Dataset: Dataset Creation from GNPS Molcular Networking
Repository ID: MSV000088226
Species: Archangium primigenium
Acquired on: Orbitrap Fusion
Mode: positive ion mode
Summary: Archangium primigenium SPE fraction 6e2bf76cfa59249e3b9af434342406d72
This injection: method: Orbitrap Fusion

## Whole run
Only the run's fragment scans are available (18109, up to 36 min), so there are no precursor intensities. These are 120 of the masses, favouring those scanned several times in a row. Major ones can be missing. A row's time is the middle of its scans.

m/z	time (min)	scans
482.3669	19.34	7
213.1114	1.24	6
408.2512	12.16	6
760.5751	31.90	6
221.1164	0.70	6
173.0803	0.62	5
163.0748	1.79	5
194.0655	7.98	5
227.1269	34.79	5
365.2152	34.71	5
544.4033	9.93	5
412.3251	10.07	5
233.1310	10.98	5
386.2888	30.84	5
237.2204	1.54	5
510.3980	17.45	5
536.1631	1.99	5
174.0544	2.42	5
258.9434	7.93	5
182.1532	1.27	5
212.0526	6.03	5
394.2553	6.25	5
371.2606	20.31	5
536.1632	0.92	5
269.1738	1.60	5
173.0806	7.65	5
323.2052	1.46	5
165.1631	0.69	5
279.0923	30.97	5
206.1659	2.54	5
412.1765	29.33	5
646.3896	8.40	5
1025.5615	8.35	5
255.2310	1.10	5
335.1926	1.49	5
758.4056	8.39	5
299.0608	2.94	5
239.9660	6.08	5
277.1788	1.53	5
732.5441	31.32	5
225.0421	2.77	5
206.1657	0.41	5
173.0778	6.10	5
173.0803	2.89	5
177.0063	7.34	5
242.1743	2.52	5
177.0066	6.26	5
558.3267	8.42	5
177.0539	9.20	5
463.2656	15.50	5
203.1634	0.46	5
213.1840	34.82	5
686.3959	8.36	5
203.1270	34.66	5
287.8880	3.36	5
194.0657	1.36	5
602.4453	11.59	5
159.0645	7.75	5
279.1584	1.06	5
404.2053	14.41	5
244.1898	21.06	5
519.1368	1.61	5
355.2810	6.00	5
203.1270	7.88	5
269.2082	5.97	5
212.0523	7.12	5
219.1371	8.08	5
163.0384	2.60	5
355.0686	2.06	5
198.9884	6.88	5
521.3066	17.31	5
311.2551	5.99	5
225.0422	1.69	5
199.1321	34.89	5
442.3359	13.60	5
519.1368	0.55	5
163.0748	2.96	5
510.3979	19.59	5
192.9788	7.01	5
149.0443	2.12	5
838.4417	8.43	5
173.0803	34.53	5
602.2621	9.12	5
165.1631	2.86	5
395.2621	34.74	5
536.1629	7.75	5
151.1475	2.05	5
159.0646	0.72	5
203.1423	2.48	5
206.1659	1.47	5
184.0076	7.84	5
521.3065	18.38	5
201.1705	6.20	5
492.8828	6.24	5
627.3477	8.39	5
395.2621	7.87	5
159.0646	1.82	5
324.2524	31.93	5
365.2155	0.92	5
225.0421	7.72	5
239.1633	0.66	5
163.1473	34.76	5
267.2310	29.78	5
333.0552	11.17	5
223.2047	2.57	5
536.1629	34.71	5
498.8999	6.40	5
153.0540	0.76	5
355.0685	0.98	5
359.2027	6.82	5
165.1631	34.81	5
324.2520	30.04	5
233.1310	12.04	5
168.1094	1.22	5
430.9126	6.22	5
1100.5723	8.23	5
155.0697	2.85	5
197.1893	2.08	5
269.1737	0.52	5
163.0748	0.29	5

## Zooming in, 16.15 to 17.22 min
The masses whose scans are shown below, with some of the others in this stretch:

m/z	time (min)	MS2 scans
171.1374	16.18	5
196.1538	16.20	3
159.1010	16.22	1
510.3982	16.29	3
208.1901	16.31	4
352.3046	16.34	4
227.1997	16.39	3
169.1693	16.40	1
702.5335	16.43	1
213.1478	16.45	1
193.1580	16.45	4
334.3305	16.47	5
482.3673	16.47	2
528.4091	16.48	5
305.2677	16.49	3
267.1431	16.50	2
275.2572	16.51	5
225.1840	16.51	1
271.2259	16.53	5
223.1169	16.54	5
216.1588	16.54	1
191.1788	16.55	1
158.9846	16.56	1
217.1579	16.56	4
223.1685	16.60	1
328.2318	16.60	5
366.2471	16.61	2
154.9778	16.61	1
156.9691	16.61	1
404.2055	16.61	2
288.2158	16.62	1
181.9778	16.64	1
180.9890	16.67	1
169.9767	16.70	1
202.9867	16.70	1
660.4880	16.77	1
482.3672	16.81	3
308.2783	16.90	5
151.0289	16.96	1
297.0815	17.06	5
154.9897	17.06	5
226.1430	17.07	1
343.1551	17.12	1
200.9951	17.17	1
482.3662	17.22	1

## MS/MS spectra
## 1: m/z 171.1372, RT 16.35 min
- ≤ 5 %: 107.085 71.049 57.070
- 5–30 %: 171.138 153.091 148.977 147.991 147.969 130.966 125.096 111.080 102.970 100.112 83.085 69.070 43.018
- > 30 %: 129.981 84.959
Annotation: C10H19O2+; most likely C10H18O2 as [M+H]+. No structure assigned. Some main peaks are unassigned, so the spectrum may be mixed.

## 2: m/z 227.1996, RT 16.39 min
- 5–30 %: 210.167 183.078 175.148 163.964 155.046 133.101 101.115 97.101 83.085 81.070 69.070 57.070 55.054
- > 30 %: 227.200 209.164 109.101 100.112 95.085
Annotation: The ion is C14H27O2+. Possibly formed in the source.
Fragment ions:
  55.054 = C4H7+
  57.070 = C4H9+
  69.070 = C5H9+
  81.070 = C6H9+
  83.085 = C6H11+
  95.085 = C7H11+
  97.101 = C7H13+
  109.101 = C8H13+
  175.148 = C13H19+
  227.200 = precursor

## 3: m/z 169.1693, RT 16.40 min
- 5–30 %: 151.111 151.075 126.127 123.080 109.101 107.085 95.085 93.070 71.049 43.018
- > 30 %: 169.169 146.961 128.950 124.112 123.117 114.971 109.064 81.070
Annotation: Ion formula probably C10H21N2+.

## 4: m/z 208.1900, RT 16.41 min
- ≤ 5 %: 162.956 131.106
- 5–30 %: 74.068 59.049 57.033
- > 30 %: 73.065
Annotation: C10H26NO3+; most likely C10H22O3 as [M+NH4]+. No structure assigned. Class: Organooxygen compounds.
Fragment ions:
  57.033 = C3H5O+
  59.049 = C3H7O+
  73.065 = C4H9O+

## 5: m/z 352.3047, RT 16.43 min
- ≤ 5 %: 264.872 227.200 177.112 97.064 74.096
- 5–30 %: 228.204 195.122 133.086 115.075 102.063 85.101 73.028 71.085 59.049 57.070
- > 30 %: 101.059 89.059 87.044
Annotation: Tentatively 2-[2-[2-(2-decoxyethoxy)ethoxy]ethoxy]ethanol, CCCCCCCCCCOCCOCCOCCOCCO or a related isomer (C18H38O5, [M+NH4]+). Class: Organooxygen compounds.
Fragment ions:
  57.070 = C4H9+
  59.049 = C3H7O+
  71.085 = C5H11+
  73.028 = C3H5O2+
  85.101 = C6H13+
  87.044 = C4H7O2+
  101.059 = C5H9O2+
  115.075 = C6H11O2+
  195.122 = C8H19O5+

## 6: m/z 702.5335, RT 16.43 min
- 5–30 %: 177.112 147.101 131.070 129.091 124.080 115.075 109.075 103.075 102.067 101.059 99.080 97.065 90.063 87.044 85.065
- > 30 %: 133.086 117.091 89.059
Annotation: C35H76NO12+; most likely C35H72O12 as [M+NH4]+. No structure assigned.
Fragment ions:
  85.065 = C5H9O+
  87.044 = C4H7O2+
  89.059 = C4H9O2+
  97.065 = C6H9O+
  99.080 = C6H11O+
  101.059 = C5H9O2+
  103.075 = C5H11O2+
  115.075 = C6H11O2+
  117.091 = C6H13O2+
  129.091 = C7H13O2+
  131.070 = C6H11O3+
  147.101 = C7H15O3+
  177.112 = C8H17O4+

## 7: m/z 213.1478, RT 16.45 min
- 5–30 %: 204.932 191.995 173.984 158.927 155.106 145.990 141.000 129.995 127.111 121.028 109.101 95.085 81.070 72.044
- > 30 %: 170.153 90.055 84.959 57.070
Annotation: C12H21O3+; most likely C12H20O3 as [M+H]+. No structure assigned. Some main peaks are unassigned, so the spectrum may be mixed.

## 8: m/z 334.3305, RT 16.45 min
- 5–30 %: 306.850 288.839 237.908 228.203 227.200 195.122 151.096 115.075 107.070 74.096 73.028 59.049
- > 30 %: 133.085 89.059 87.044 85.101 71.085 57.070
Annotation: C19H44NO3+; most likely C19H40O3 as [M+NH4]+. No structure assigned.
Fragment ions:
  57.070 = C4H9+
  59.049 = C3H7O+
  71.085 = C5H11+
  73.028 = C3H5O2+
  85.101 = C6H13+
  87.044 = C4H7O2+
  107.070 = C4H11O3+
  115.075 = C6H11O2+
Structure candidates for C19H40O3 [M+NH4]+, most likely first:
  2-(2-pentadecoxyethoxy)ethanol, CCCCCCCCCCCCCCCOCCOCCO 0.46
  not listed 0.54

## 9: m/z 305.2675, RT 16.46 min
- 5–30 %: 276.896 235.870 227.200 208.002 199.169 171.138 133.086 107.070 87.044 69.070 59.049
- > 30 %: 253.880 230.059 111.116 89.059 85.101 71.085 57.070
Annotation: C17H37O4+; most likely C17H36O4 as [M+H]+. No structure assigned. Class: Organooxygen compounds.
Fragment ions:
  57.070 = C4H9+
  59.049 = C3H7O+
  69.070 = C5H9+
  71.085 = C5H11+
  85.101 = C6H13+
  87.044 = C4H7O2+
  107.070 = C4H11O3+
  111.116 = C8H15+
  227.200 = C14H27O2+
Structure candidates for C17H36O4 [M+H]+, most likely first:
  2-[2-(2-undecoxyethoxy)ethoxy]ethanol, CCCCCCCCCCCOCCOCCOCCO 0.16
  not listed 0.84

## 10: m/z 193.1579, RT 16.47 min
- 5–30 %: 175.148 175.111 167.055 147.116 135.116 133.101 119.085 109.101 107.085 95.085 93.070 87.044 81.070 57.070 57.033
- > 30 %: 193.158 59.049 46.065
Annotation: C13H21O+; most likely C13H20O as [M+H]+. No structure assigned.
Fragment ions:
  57.033 = C3H5O+
  57.070 = C4H9+
  59.049 = C3H7O+
  81.070 = C6H9+
  93.070 = C7H9+
  95.085 = C7H11+ (C6H10O lost)
  107.085 = C8H11+ (C5H10O lost)
  109.101 = C8H13+ (C5H8O lost)
  119.085 = C9H11+ (C4H10O lost)
  135.116 = C10H15+ (C3H6O lost)
  147.116 = C11H15+ (C2H6O lost)
  175.148 = C13H19+ (H2O lost)
  193.158 = precursor

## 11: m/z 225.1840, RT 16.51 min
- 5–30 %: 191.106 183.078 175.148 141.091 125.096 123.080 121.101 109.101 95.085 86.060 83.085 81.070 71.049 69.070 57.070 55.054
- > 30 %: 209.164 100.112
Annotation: C14H25O2+; most likely C14H24O2 as [M+H]+. No structure assigned. Some main peaks are unassigned, so the spectrum may be mixed.

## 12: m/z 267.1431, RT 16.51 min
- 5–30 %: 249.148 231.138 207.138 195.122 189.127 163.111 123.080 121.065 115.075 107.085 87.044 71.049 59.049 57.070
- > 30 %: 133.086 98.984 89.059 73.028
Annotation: C11H23O7+; most likely C11H22O7 as [M+H]+. No structure assigned.
Fragment ions:
  57.070 = C4H9+
  59.049 = C3H7O+
  71.049 = C4H7O+
  73.028 = C3H5O2+
  87.044 = C4H7O2+
  89.059 = C4H9O2+
  107.085 = C8H11+
  115.075 = C6H11O2+
  121.065 = C8H9O+
  123.080 = C8H11O+
  195.122 = C8H19O5+ (C3H4O2 lost)

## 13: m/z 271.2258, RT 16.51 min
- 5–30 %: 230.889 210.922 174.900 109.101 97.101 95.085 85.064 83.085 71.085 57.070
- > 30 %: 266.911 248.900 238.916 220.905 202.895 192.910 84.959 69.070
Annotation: The ion is C16H31O3+. Another ion of the same compound would help confirm this. Some main peaks are unassigned, so the spectrum may be mixed.

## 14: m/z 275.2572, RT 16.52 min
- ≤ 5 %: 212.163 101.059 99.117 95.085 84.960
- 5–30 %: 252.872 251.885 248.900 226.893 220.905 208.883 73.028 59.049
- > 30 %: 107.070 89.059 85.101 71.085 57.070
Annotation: Likely 2-(2-dodecoxyethoxy)ethanol, CCCCCCCCCCCCOCCOCCO or a close isomer (C16H34O3, [M+H]+). Class: Organooxygen compounds.
Fragment ions:
  57.070 = C4H9+
  59.049 = C3H7O+
  71.085 = C5H11+
  73.028 = C3H5O2+
  85.101 = C6H13+
  95.085 = C7H11+
  99.117 = C7H15+
  107.070 = C4H11O3+

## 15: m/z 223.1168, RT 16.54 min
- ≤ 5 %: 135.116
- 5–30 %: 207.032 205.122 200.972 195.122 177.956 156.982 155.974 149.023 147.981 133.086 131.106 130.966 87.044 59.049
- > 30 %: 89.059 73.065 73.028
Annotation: [M+H]+ of C9H18O6; best candidate, uncertain: 2-[2-[2-(2-hydroxyethoxy)ethoxy]ethoxy]ethyl formate, O=COCCOCCOCCOCCO.
Fragment ions:
  59.049 = C3H7O+
  73.028 = C3H5O2+
  73.065 = C4H9O+
  87.044 = C4H7O2+
  89.059 = C4H9O2+
  131.106 = C7H15O2+ (C2H4O4 lost)
  195.122 = C8H19O5+ (CO lost)
Structure candidates for C9H18O6 [M+H]+, most likely first:
  2-[2-[2-(2-hydroxyethoxy)ethoxy]ethoxy]ethyl formate, O=COCCOCCOCCOCCO 0.50
  not listed 0.50

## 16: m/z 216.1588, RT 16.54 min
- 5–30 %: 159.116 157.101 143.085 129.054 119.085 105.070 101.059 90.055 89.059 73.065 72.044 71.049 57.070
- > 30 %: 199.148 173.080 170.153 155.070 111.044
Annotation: C11H22NO3+; most likely C11H21NO3 as [M+H]+. No structure assigned.
Fragment ions:
  57.070 = C4H9+
  71.049 = C4H7O+
  72.044 = C3H6NO+
  73.065 = C4H9O+
  90.055 = C3H8NO2+
  101.059 = C5H9O2+
  105.070 = C8H9+
  111.044 = C6H7O2+
  119.085 = C9H11+
  129.054 = C6H9O3+ (C5H13N lost)
  170.153 = C10H20NO+ (CH2O2 lost)

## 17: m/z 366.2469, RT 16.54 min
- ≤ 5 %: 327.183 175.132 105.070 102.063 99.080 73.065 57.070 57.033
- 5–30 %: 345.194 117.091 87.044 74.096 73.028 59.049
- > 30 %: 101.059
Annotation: C17H36NO7+; most likely C17H32O7 as [M+NH4]+. No structure assigned.
Fragment ions:
  57.070 = C4H9+
  59.049 = C3H7O+
  73.028 = C3H5O2+
  87.044 = C4H7O2+
  101.059 = C5H9O2+
  117.091 = C6H13O2+

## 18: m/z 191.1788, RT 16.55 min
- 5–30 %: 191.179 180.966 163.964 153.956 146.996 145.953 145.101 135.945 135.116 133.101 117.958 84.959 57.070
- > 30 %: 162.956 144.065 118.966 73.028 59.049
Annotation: Ion formula probably C14H23+. The call may need more than this one scan. Some main peaks are unassigned, so the spectrum may be mixed.

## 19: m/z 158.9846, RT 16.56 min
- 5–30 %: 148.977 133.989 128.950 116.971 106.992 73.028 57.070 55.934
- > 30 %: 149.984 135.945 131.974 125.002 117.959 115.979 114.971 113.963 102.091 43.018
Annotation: Likely iron adduct ion: FeC3H7N2O2+.

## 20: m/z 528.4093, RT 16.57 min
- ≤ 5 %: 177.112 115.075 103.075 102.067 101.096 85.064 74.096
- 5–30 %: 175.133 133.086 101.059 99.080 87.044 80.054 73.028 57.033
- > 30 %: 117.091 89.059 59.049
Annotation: C26H58NO9+; most likely C26H54O9 as [M+NH4]+. No structure assigned. Class: Organooxygen compounds.
Fragment ions:
  57.033 = C3H5O+
  59.049 = C3H7O+
  73.028 = C3H5O2+
  87.044 = C4H7O2+
  89.059 = C4H9O2+
  99.080 = C6H11O+
  101.059 = C5H9O2+
  103.075 = C5H11O2+
  115.075 = C6H11O2+
  117.091 = C6H13O2+
  175.133 = C9H19O3+
  177.112 = C8H17O4+
Structure candidates for C26H54O9 [M+NH4]+, most likely first:
  CCOC(C)COC(C)COC(C)COC(C)COC(C)COC(C)COC(C)COC(C)CO 0.18
  CCOCC(C)OCC(C)OCC(C)OCC(C)OCC(C)OCC(C)OCC(C)OCC(C)O 0.18
  not listed 0.64

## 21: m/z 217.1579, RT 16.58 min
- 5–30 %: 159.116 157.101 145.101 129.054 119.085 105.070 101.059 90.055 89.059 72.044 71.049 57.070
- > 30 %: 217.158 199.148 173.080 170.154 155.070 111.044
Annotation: Ion formula probably C15H21O+. Some main peaks are unassigned, so the spectrum may be mixed.

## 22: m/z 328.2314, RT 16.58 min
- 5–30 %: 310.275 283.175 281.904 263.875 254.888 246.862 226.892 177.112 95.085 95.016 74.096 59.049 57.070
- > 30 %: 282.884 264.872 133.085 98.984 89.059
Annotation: Ion formula probably C14H34NO7+. Some main peaks are unassigned, so the spectrum may be mixed.

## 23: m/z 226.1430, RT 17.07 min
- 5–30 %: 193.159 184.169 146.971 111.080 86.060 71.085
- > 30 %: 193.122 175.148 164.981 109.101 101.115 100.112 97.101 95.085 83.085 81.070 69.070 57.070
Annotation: Ion formula probably C12H20NO3+.
Fragment ions:
  57.070 = C4H9+
  69.070 = C5H9+
  71.085 = C5H11+
  81.070 = C6H9+
  83.085 = C6H11+
  95.085 = C7H11+
  97.101 = C7H13+
  109.101 = C8H13+
  111.080 = C7H11O+

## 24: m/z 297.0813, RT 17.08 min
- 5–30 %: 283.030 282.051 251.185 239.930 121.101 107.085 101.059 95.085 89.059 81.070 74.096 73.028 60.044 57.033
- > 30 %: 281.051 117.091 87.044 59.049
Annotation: Small ions: 101.059 C5H9O2+, 95.085 C7H11+, 89.059 C4H9O2+, 87.044 C4H7O2+, 81.070 C6H9+, 74.096 C4H12N+, 73.028 C3H5O2+, 60.044 C2H6NO+, 59.049 C3H7O+, 57.033 C3H5O+. Formula: undetermined. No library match.

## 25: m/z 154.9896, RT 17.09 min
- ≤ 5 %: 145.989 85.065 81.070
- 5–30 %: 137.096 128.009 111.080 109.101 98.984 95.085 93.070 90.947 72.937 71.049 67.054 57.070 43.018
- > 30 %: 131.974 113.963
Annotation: Likely iron adduct ion: FeC4H7N2O+.

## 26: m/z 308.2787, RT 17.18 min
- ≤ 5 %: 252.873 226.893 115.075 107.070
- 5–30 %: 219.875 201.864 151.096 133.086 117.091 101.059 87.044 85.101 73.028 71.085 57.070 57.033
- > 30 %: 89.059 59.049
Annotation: Tentatively 2-[2-(2-decoxyethoxy)ethoxy]ethanol, CCCCCCCCCCOCCOCCOCCO or a related isomer (C16H34O4, [M+NH4]+). Class: Organooxygen compounds.
Fragment ions:
  57.033 = C3H5O+
  57.070 = C4H9+
  59.049 = C3H7O+
  71.085 = C5H11+
  73.028 = C3H5O2+
  85.101 = C6H13+
  87.044 = C4H7O2+
  101.059 = C5H9O2+
  107.070 = C4H11O3+
  115.075 = C6H11O2+
  117.091 = C6H13O2+
  151.096 = C6H15O4+
Structure candidates for C16H34O4 [M+NH4]+, most likely first:
  2-[2-(2-decoxyethoxy)ethoxy]ethanol, CCCCCCCCCCOCCOCCOCCO 0.14
  not listed 0.86

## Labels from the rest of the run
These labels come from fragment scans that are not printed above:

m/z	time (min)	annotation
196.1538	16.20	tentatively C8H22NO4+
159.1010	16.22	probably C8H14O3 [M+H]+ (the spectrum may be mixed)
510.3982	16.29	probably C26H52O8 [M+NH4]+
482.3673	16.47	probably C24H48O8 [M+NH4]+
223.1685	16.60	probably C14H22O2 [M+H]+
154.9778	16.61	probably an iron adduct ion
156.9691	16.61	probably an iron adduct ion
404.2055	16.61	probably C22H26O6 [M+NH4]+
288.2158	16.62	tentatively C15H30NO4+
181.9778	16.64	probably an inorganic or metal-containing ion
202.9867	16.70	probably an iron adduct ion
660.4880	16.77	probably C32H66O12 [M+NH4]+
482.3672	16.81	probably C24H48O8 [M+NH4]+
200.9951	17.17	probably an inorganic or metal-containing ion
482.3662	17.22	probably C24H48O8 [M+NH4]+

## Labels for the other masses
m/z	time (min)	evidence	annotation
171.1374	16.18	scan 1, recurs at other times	probably C10H18O2 [M+H]+ (the spectrum may be mixed) (perhaps background, or a peak's tail)
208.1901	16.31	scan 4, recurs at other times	probably C10H22O3 [M+NH4]+ (perhaps background, or a peak's tail)
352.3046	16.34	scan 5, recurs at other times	tentatively 2-[2-[2-(2-decoxyethoxy)ethoxy]ethoxy]ethanol or an isomer, C18H38O5 [M+NH4]+, usually a lab contaminant (perhaps background, or a peak's tail)
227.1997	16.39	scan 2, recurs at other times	C14H27O2+ (perhaps background, or a peak's tail)
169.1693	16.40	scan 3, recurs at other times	tentatively C10H21N2+ (perhaps background, or a peak's tail)
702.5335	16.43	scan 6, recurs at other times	probably C35H72O12 [M+NH4]+ (perhaps background, or a peak's tail)
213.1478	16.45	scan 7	probably C12H20O3 [M+H]+ (the spectrum may be mixed)
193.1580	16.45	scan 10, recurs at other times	probably C13H20O [M+H]+ (perhaps background, or a peak's tail)
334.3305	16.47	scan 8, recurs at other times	probably C19H40O3 [M+NH4]+ (perhaps background, or a peak's tail)
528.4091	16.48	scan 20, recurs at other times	probably C26H54O9 [M+NH4]+ (perhaps background, or a peak's tail)
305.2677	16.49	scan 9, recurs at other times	probably C17H36O4 [M+H]+ (perhaps background, or a peak's tail)
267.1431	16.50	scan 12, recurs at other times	probably C11H22O7 [M+H]+ (perhaps background, or a peak's tail)
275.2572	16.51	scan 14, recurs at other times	likely 2-(2-dodecoxyethoxy)ethanol or an isomer, C16H34O3 [M+H]+, usually a lab contaminant (perhaps background, or a peak's tail)
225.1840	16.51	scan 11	probably C14H24O2 [M+H]+ (the spectrum may be mixed)
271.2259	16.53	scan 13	probably C16H31O3+ (the spectrum may be mixed)
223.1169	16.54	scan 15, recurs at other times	tentatively 2-[2-[2-(2-hydroxyethoxy)ethoxy]ethoxy]ethyl formate, C9H18O6 [M+H]+, usually a lab contaminant (perhaps background, or a peak's tail)
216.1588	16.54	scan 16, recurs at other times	probably C11H21NO3 [M+H]+ (perhaps background, or a peak's tail)
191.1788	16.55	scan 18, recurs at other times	tentatively C14H23+ (the spectrum may be mixed) (perhaps background, or a peak's tail)
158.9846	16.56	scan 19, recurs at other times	probably an iron adduct ion (perhaps background, or a peak's tail)
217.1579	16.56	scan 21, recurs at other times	tentatively C15H21O+ (the spectrum may be mixed) (perhaps background, or a peak's tail)
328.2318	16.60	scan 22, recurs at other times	tentatively C14H34NO7+ (the spectrum may be mixed) (perhaps background, or a peak's tail)
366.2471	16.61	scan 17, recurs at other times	probably C17H32O7 [M+NH4]+ (perhaps background, or a peak's tail)
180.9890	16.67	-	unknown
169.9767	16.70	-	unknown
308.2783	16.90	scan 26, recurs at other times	tentatively 2-[2-(2-decoxyethoxy)ethoxy]ethanol or an isomer, C16H34O4 [M+NH4]+, usually a lab contaminant (perhaps background, or a peak's tail)
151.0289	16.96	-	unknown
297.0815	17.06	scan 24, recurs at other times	unknown (perhaps background, or a peak's tail)
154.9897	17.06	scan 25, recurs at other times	probably an iron adduct ion (perhaps background, or a peak's tail)
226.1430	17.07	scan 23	tentatively C12H20NO3+
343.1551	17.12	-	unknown